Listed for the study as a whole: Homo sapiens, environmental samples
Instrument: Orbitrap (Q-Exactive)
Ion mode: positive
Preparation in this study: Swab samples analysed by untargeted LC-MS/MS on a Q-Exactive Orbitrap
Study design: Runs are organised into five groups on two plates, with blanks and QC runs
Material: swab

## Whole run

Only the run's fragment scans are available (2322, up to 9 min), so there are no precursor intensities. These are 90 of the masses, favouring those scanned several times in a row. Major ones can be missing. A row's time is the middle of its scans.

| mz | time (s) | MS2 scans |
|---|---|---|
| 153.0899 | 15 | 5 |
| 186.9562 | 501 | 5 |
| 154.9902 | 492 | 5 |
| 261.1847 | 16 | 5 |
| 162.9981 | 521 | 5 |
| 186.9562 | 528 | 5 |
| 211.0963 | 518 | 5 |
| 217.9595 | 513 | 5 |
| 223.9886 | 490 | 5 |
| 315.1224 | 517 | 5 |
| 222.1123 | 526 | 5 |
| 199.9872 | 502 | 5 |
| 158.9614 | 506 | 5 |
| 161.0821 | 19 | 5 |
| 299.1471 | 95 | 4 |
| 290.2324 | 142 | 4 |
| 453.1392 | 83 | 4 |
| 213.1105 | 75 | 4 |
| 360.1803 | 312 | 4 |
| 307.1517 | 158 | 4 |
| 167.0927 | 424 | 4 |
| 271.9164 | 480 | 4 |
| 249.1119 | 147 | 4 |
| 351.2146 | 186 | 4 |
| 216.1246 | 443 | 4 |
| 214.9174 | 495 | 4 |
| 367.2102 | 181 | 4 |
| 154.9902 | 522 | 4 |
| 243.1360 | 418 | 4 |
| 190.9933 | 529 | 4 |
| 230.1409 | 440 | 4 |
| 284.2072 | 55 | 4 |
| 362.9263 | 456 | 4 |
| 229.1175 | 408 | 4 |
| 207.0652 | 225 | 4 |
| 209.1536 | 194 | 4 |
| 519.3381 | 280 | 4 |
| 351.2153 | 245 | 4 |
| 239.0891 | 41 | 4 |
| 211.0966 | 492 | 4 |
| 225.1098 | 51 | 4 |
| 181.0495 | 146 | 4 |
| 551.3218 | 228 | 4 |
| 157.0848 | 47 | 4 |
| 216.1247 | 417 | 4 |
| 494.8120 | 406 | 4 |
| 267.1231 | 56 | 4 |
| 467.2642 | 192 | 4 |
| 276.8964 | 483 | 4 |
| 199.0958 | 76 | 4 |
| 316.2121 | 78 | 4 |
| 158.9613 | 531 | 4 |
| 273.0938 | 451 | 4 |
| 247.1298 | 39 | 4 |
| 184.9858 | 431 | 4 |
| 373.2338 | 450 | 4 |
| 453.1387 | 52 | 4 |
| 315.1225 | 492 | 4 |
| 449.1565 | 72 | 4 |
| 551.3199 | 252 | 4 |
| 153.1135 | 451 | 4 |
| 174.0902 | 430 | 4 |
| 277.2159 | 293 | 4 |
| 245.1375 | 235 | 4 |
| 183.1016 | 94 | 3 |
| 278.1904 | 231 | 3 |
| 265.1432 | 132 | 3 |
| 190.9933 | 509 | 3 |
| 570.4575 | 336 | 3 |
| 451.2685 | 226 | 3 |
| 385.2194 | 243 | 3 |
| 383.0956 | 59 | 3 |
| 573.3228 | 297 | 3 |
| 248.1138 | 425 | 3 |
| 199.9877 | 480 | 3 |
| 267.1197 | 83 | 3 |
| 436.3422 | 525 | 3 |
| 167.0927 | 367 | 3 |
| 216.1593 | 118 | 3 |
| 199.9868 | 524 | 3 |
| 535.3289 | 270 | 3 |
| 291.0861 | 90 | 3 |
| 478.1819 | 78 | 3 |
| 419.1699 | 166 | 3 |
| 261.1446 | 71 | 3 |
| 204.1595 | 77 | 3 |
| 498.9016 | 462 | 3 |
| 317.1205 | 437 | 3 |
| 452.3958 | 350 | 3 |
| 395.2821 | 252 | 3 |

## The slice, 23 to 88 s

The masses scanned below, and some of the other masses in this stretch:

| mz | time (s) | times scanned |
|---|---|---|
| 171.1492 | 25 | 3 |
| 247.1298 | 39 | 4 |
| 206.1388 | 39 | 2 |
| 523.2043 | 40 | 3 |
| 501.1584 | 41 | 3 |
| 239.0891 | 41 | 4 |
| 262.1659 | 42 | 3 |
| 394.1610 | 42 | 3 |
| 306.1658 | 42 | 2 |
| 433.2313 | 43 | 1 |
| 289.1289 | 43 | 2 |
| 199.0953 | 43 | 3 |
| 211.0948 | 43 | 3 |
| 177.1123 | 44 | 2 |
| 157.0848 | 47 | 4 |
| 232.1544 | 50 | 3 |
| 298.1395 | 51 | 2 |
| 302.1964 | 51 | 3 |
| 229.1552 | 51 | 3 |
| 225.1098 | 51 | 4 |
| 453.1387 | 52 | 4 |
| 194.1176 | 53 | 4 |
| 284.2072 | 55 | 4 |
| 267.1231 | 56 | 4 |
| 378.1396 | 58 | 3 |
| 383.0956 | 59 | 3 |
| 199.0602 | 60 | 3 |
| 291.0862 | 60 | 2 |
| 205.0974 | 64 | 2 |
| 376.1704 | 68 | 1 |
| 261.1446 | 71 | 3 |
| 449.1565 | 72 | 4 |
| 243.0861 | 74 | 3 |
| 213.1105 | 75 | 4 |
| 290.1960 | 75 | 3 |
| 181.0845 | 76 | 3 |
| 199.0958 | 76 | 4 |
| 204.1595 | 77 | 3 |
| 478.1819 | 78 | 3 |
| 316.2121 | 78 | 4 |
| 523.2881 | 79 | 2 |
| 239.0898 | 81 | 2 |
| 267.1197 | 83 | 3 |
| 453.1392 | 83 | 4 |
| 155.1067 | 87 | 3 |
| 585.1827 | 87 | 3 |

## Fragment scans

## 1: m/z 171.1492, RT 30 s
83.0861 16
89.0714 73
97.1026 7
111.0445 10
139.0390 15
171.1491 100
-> Ion C9H19N2O+, likely [M+H]+ of C9H18N2O; structure open.
Assigned peaks:
  83.0861: C6H11+ (loss of C3H8N2O)
  89.0714: C3H9N2O+ (loss of C6H10)
  171.1491: precursor
Structure candidates for C9H18N2O [M+H]+, most likely first:
  3-Cyclohexyl-1,1-dimethylurea, CN(C)C(=O)NC1CCCCC1 (0.25)
  1-Cyclohexyl-3-ethylurea, CCNC(=O)NC1CCCCC1 (0.05)
  something else (0.70)

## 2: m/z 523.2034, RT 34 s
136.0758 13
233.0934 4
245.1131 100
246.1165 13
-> Ion formula C23H31N4O10+; adduct and structure open. Class: Polypeptides.
Assigned peaks:
  136.0758: C8H10NO+
  233.0934: C12H13N2O3+
  245.1131: C10H17N2O5+

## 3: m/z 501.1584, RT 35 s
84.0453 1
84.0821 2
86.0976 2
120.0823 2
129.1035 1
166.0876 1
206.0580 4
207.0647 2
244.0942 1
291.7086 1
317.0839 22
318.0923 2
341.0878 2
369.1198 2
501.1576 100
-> Ion C20H30NaO13+, likely [M+Na]+ of C20H30O13; structure open.
Assigned peaks:
  206.0580: C11H10O4+•
  207.0647: C11H11O4+
  317.0839: C11H18NaO9+
  341.0878: C15H17O9+
  369.1198: C17H21O9+
  501.1576: precursor

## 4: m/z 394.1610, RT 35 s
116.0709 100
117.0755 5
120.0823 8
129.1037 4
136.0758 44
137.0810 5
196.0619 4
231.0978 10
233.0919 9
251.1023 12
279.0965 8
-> Tentatively Tyr-Asp-Pro, NC(Cc1ccc(O)cc1)C(=O)NC(CC(=O)O)C(=O)N1CCCC1C(=O)O or a related isomer (C18H23N3O7, [M+H]+). Class: Carboxylic acids and derivatives.
Assigned peaks:
  116.0709: C5H10NO2+
  136.0758: C8H10NO+
  231.0978: C9H15N2O5+
  233.0919: C12H13N2O3+
  251.1023: C12H15N2O4+
  279.0965: C13H15N2O5+

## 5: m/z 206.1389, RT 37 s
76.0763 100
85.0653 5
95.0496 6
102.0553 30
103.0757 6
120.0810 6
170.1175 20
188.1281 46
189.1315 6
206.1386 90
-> [M+H]+ of Dexpanthenol (C9H19NO4); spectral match. CC(C)(CO)C(O)C(=O)NCCCO.
Assigned peaks:
  76.0763: C3H10NO+
  85.0653: C5H9O+
  95.0496: C6H7O+
  102.0553: C4H8NO2+
  103.0757: C5H11O2+
  170.1175: C9H16NO2+ (loss of 2 H2O)
  188.1281: C9H18NO3+ (loss of H2O)
  206.1386: precursor

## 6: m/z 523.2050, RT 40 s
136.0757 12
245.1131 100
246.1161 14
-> Ion formula C23H31N4O10+; adduct and structure open. Class: Polypeptides.
Assigned peaks:
  136.0757: C8H10NO+
  245.1131: C10H17N2O5+

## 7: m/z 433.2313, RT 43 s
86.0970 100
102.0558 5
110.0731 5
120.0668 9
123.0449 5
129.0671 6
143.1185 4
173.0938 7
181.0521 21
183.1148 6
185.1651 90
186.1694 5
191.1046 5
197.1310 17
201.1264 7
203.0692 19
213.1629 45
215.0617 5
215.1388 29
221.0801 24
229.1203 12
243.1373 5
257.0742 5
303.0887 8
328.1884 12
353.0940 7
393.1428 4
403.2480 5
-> Ion C18H33N4O8+, likely [M+H]+ of C18H32N4O8; structure open. A better scan would help confirm this.
Assigned peaks:
  86.0970: C5H12N+
  102.0558: C4H8NO2+
  123.0449: C7H7O2+
  143.1185: C7H15N2O+
  181.0521: C12H7NO+•
  185.1651: C10H21N2O+
  203.0692: C10H9N3O2+•
  213.1629: C16H21+
  215.1388: C10H19N2O3+
  221.0801: C12H13O4+
  229.1203: C13H15N3O+•
  243.1373: C16H19O2+
  257.0742: C5H13N4O8+

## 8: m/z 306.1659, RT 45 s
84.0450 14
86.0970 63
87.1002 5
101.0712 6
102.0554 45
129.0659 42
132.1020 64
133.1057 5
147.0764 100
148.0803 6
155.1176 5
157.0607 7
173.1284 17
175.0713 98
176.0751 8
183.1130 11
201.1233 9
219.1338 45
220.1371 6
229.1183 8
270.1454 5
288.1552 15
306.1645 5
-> Ion C12H24N3O6+, likely [M+H]+ of C12H23N3O6; structure open. Class: Polypeptides.
Assigned peaks:
  84.0450: C4H6NO+
  86.0970: C5H12N+
  101.0712: C4H9N2O+
  102.0554: C4H8NO2+
  129.0659: C5H9N2O2+
  132.1020: C6H14NO2+
  147.0764: C5H11N2O3+
  155.1176: C8H15N2O+
  157.0607: C6H9N2O3+
  173.1284: C8H17N2O2+
  175.0713: C6H11N2O4+
  183.1130: C9H15N2O2+
  201.1233: C9H17N2O3+
  219.1338: C9H19N2O4+ (loss of C3H5NO2)
  229.1183: C10H17N2O4+ (loss of C2H7NO2)
  270.1454: C12H20N3O4+ (loss of 2 H2O)
  288.1552: C12H22N3O5+ (loss of H2O)
  306.1645: precursor
Structure candidates for C12H23N3O6 [M+H]+, most likely first:
  Ser-Ser-Leu, CC(C)CC(NC(=O)C(CO)NC(=O)C(N)CO)C(=O)O (0.49)
  Ser-Ser-Ile, CCC(C)C(NC(=O)C(CO)NC(=O)C(N)CO)C(=O)O (0.10)
  something else (0.41)

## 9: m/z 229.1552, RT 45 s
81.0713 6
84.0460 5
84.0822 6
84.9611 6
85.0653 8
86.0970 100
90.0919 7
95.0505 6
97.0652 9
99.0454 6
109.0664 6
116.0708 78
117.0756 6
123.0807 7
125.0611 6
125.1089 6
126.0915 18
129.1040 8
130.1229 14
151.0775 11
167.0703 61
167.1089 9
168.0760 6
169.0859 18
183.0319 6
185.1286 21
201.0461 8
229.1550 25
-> Ion C11H21N2O3+, likely [M+H]+ of C11H20N2O3; structure open.
Assigned peaks:
  85.0653: C5H9O+
  86.0970: C5H12N+
  90.0919: C4H12NO+
  97.0652: C6H9O+
  116.0708: C5H10NO2+
  126.0915: C7H12NO+
  130.1229: C7H16NO+ (loss of C4H5NO2)
  169.0859: C9H13O3+ (loss of C2H8N2)
  185.1286: C9H17N2O2+ (loss of C2H4O)
  229.1550: precursor
Structure candidates for C11H20N2O3 [M+H]+, most likely first:
  Leucylproline, CC(C)CC(N)C(=O)N1CCCC1C(=O)O (0.09)
  H-Ile-Pro-OH, CCC(C)C(N)C(=O)N1CCCC1C(=O)O (0.03)
  something else (0.88)

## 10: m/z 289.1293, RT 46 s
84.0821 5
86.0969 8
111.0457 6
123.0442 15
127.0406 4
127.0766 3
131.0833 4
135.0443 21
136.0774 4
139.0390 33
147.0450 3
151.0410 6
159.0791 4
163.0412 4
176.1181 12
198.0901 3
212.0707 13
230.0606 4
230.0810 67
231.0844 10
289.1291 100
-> Ion C14H17N4O3+, likely [M+H]+ of C14H16N4O3; structure open.
Assigned peaks:
  86.0969: C5H12N+
  123.0442: C7H7O2+
  135.0443: C8H7O2+
  139.0390: C7H7O3+
  147.0450: C9H7O2+
  176.1181: C10H14N3+
  212.0707: C13H10NO2+ (loss of CH7N3O)
  230.0810: C13H12NO3+ (loss of CH5N3)
  289.1291: precursor

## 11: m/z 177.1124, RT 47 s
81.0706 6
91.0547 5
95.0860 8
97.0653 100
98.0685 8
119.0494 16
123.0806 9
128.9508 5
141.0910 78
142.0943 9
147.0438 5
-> Ion C8H17O4+, likely [M+H]+ of C8H16O4; structure open.
Assigned peaks:
  81.0706: C6H9+
  91.0547: C7H7+
  95.0860: C7H11+
  97.0653: C6H9O+
  141.0910: C8H13O2+ (loss of 2 H2O)
Structure candidates for C8H16O4 [M+H]+, most likely first:
  CC(O)C1(O)CCC(O)OC1C (in silico) (0.18)
  2,3-Dihydropyrenophorolic acid, CC(O)CCC(O)CCC(=O)O (0.04)
  something else (0.78)

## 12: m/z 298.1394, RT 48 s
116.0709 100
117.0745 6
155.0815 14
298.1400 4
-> Best ion formula, uncertain: C13H20N3O5+. This ion alone may not settle the call.
Assigned peaks:
  116.0709: C5H10NO2+
  155.0815: C7H11N2O2+
  298.1400: precursor

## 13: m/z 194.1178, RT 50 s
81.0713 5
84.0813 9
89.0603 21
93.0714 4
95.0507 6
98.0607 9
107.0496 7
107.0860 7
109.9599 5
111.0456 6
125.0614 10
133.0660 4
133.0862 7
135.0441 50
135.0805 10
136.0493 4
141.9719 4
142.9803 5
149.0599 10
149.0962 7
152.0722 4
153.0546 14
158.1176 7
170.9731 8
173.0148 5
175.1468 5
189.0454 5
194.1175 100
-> Ion formula C11H16NO2+; adduct and structure open.
Assigned peaks:
  84.0813: C5H10N+
  98.0607: C5H8NO+ (loss of C6H8O)
  107.0496: C7H7O+ (loss of C4H9NO)
  107.0860: C8H11+ (loss of C3H5NO2)
  135.0441: C8H7O2+ (loss of C3H9N)
  149.0599: C9H9O2+ (loss of C2H7N)
  149.0962: C10H13O+ (loss of CH3NO)
  194.1175: precursor

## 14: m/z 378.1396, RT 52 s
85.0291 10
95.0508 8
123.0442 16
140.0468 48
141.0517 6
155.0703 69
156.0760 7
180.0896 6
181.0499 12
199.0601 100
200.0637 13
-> [M+NH4]+ of C15H20O10: Glucosyringic acid, COc1cc(C(=O)O)cc(OC)c1OC1OC(CO)C(O)C(O)C1O, or an isomer much like it.
Assigned peaks:
  85.0291: C4H5O2+
  123.0442: C7H7O2+
  140.0468: C7H8O3+•
  155.0703: C8H11O3+
  181.0499: C9H9O4+
  199.0601: C9H11O5+
Structure candidates for C15H20O10 [M+NH4]+, most likely first:
  Glucosyringic acid, COc1cc(C(=O)O)cc(OC)c1OC1OC(CO)C(O)C(O)C1O (0.40)
  Benzoic acid + 1O, 2MeO, O-Hex, COc1cc(C(=O)OC2OC(CO)C(O)C(O)C2O)cc(OC)c1O (0.12)
  something else (0.48)

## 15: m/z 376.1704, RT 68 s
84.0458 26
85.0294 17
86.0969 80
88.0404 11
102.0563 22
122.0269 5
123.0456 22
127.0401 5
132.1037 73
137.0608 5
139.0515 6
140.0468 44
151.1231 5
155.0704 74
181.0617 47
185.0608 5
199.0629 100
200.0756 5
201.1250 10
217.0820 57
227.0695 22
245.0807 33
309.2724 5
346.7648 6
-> Ion C15H26N3O8+, likely [M+H]+ of C15H25N3O8; structure open. Class: Polypeptides.
Assigned peaks:
  85.0294: C4H5O2+
  86.0969: C5H12N+
  127.0401: C6H7O3+
  140.0468: C7H8O3+•
  151.1231: C9H15N2+
  155.0704: C8H11O3+
  181.0617: C8H9N2O3+
  185.0608: C12H9O2+
  199.0629: C12H9NO2+•
  217.0820: C8H13N2O5+
  227.0695: C14H11O3+
  245.0807: C14H13O4+

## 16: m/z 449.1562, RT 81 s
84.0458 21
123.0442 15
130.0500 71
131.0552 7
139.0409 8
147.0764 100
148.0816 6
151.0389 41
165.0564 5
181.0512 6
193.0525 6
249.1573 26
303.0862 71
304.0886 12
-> Ion C21H25N2O9+, likely [M+H]+ of C21H24N2O9; structure open.
Assigned peaks:
  123.0442: C7H7O2+
  130.0500: C5H8NO3+
  147.0764: C5H11N2O3+
  151.0389: C8H7O3+
  303.0862: C16H15O6+
Structure candidates for C21H24N2O9 [M+H]+, most likely first:
  NC(=O)CCC(NCc1c(O)cc(O)c2c1OC(c1ccc(O)c(O)c1)C(O)C2)C(=O)O (in silico) (0.15)
  something else (0.85)

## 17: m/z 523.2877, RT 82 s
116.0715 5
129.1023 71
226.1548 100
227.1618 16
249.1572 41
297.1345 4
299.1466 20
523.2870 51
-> Formula candidates: C24H39N6O7+ 0.09. By mass alone: 129.1023 C6H13N2O+.

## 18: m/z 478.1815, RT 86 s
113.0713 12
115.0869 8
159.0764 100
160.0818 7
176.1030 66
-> By mass alone: 159.0764 C6H11N2O3+, 115.0869 C5H11N2O+, 113.0713 C5H9N2O+.

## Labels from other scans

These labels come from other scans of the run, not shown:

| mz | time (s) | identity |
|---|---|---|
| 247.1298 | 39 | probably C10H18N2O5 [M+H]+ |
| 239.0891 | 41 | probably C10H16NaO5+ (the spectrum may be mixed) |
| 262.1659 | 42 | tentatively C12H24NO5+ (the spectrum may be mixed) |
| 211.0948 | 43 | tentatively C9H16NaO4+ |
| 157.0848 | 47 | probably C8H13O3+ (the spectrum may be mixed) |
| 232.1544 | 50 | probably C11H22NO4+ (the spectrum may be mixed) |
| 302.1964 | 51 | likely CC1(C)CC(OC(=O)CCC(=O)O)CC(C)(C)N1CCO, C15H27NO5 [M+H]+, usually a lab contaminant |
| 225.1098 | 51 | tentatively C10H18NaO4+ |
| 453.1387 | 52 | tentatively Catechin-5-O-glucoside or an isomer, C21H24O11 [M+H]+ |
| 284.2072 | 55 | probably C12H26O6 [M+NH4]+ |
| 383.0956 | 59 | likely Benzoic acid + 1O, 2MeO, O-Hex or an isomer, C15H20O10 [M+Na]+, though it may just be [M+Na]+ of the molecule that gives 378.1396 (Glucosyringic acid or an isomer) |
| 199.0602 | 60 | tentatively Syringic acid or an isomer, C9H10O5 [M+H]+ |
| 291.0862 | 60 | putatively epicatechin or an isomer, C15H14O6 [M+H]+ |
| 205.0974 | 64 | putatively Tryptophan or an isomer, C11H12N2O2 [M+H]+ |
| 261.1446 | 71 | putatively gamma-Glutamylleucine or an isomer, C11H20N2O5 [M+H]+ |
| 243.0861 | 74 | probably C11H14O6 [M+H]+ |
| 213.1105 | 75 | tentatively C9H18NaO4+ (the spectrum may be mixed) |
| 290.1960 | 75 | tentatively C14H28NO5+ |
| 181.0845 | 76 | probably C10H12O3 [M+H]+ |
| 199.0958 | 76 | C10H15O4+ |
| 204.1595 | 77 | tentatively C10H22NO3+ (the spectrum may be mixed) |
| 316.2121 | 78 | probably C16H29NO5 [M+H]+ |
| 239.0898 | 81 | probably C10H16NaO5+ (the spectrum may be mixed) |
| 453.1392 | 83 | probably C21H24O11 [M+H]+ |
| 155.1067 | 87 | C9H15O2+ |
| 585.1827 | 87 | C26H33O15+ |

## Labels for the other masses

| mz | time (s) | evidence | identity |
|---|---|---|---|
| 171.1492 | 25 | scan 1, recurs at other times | probably C9H18N2O [M+H]+ (perhaps background, or a peak's tail) |
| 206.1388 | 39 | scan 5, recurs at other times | putatively Dexpanthenol, C9H19NO4 [M+H]+ (perhaps background, or a peak's tail) |
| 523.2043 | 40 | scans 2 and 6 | C23H31N4O10+ |
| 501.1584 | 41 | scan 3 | probably C20H30O13 [M+Na]+ |
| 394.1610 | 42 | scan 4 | tentatively Tyr-Asp-Pro or an isomer, C18H23N3O7 [M+H]+ |
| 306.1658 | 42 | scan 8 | probably C12H23N3O6 [M+H]+ |
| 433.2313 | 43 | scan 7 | probably C18H32N4O8 [M+H]+ |
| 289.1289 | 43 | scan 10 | probably C14H16N4O3 [M+H]+ |
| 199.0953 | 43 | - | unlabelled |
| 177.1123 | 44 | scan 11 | probably C8H16O4 [M+H]+ |
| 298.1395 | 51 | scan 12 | tentatively C13H20N3O5+ |
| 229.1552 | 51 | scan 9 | probably C11H20N2O3 [M+H]+ |
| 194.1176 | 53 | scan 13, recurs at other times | C11H16NO2+ (perhaps background, or a peak's tail) |
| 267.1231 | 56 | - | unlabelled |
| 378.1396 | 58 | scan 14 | Glucosyringic acid or an isomer, C15H20O10 [M+NH4]+ |
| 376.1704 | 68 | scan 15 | probably C15H25N3O8 [M+H]+ |
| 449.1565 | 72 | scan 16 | probably C21H24N2O9 [M+H]+ |
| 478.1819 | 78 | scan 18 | unlabelled |
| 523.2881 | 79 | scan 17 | unlabelled |
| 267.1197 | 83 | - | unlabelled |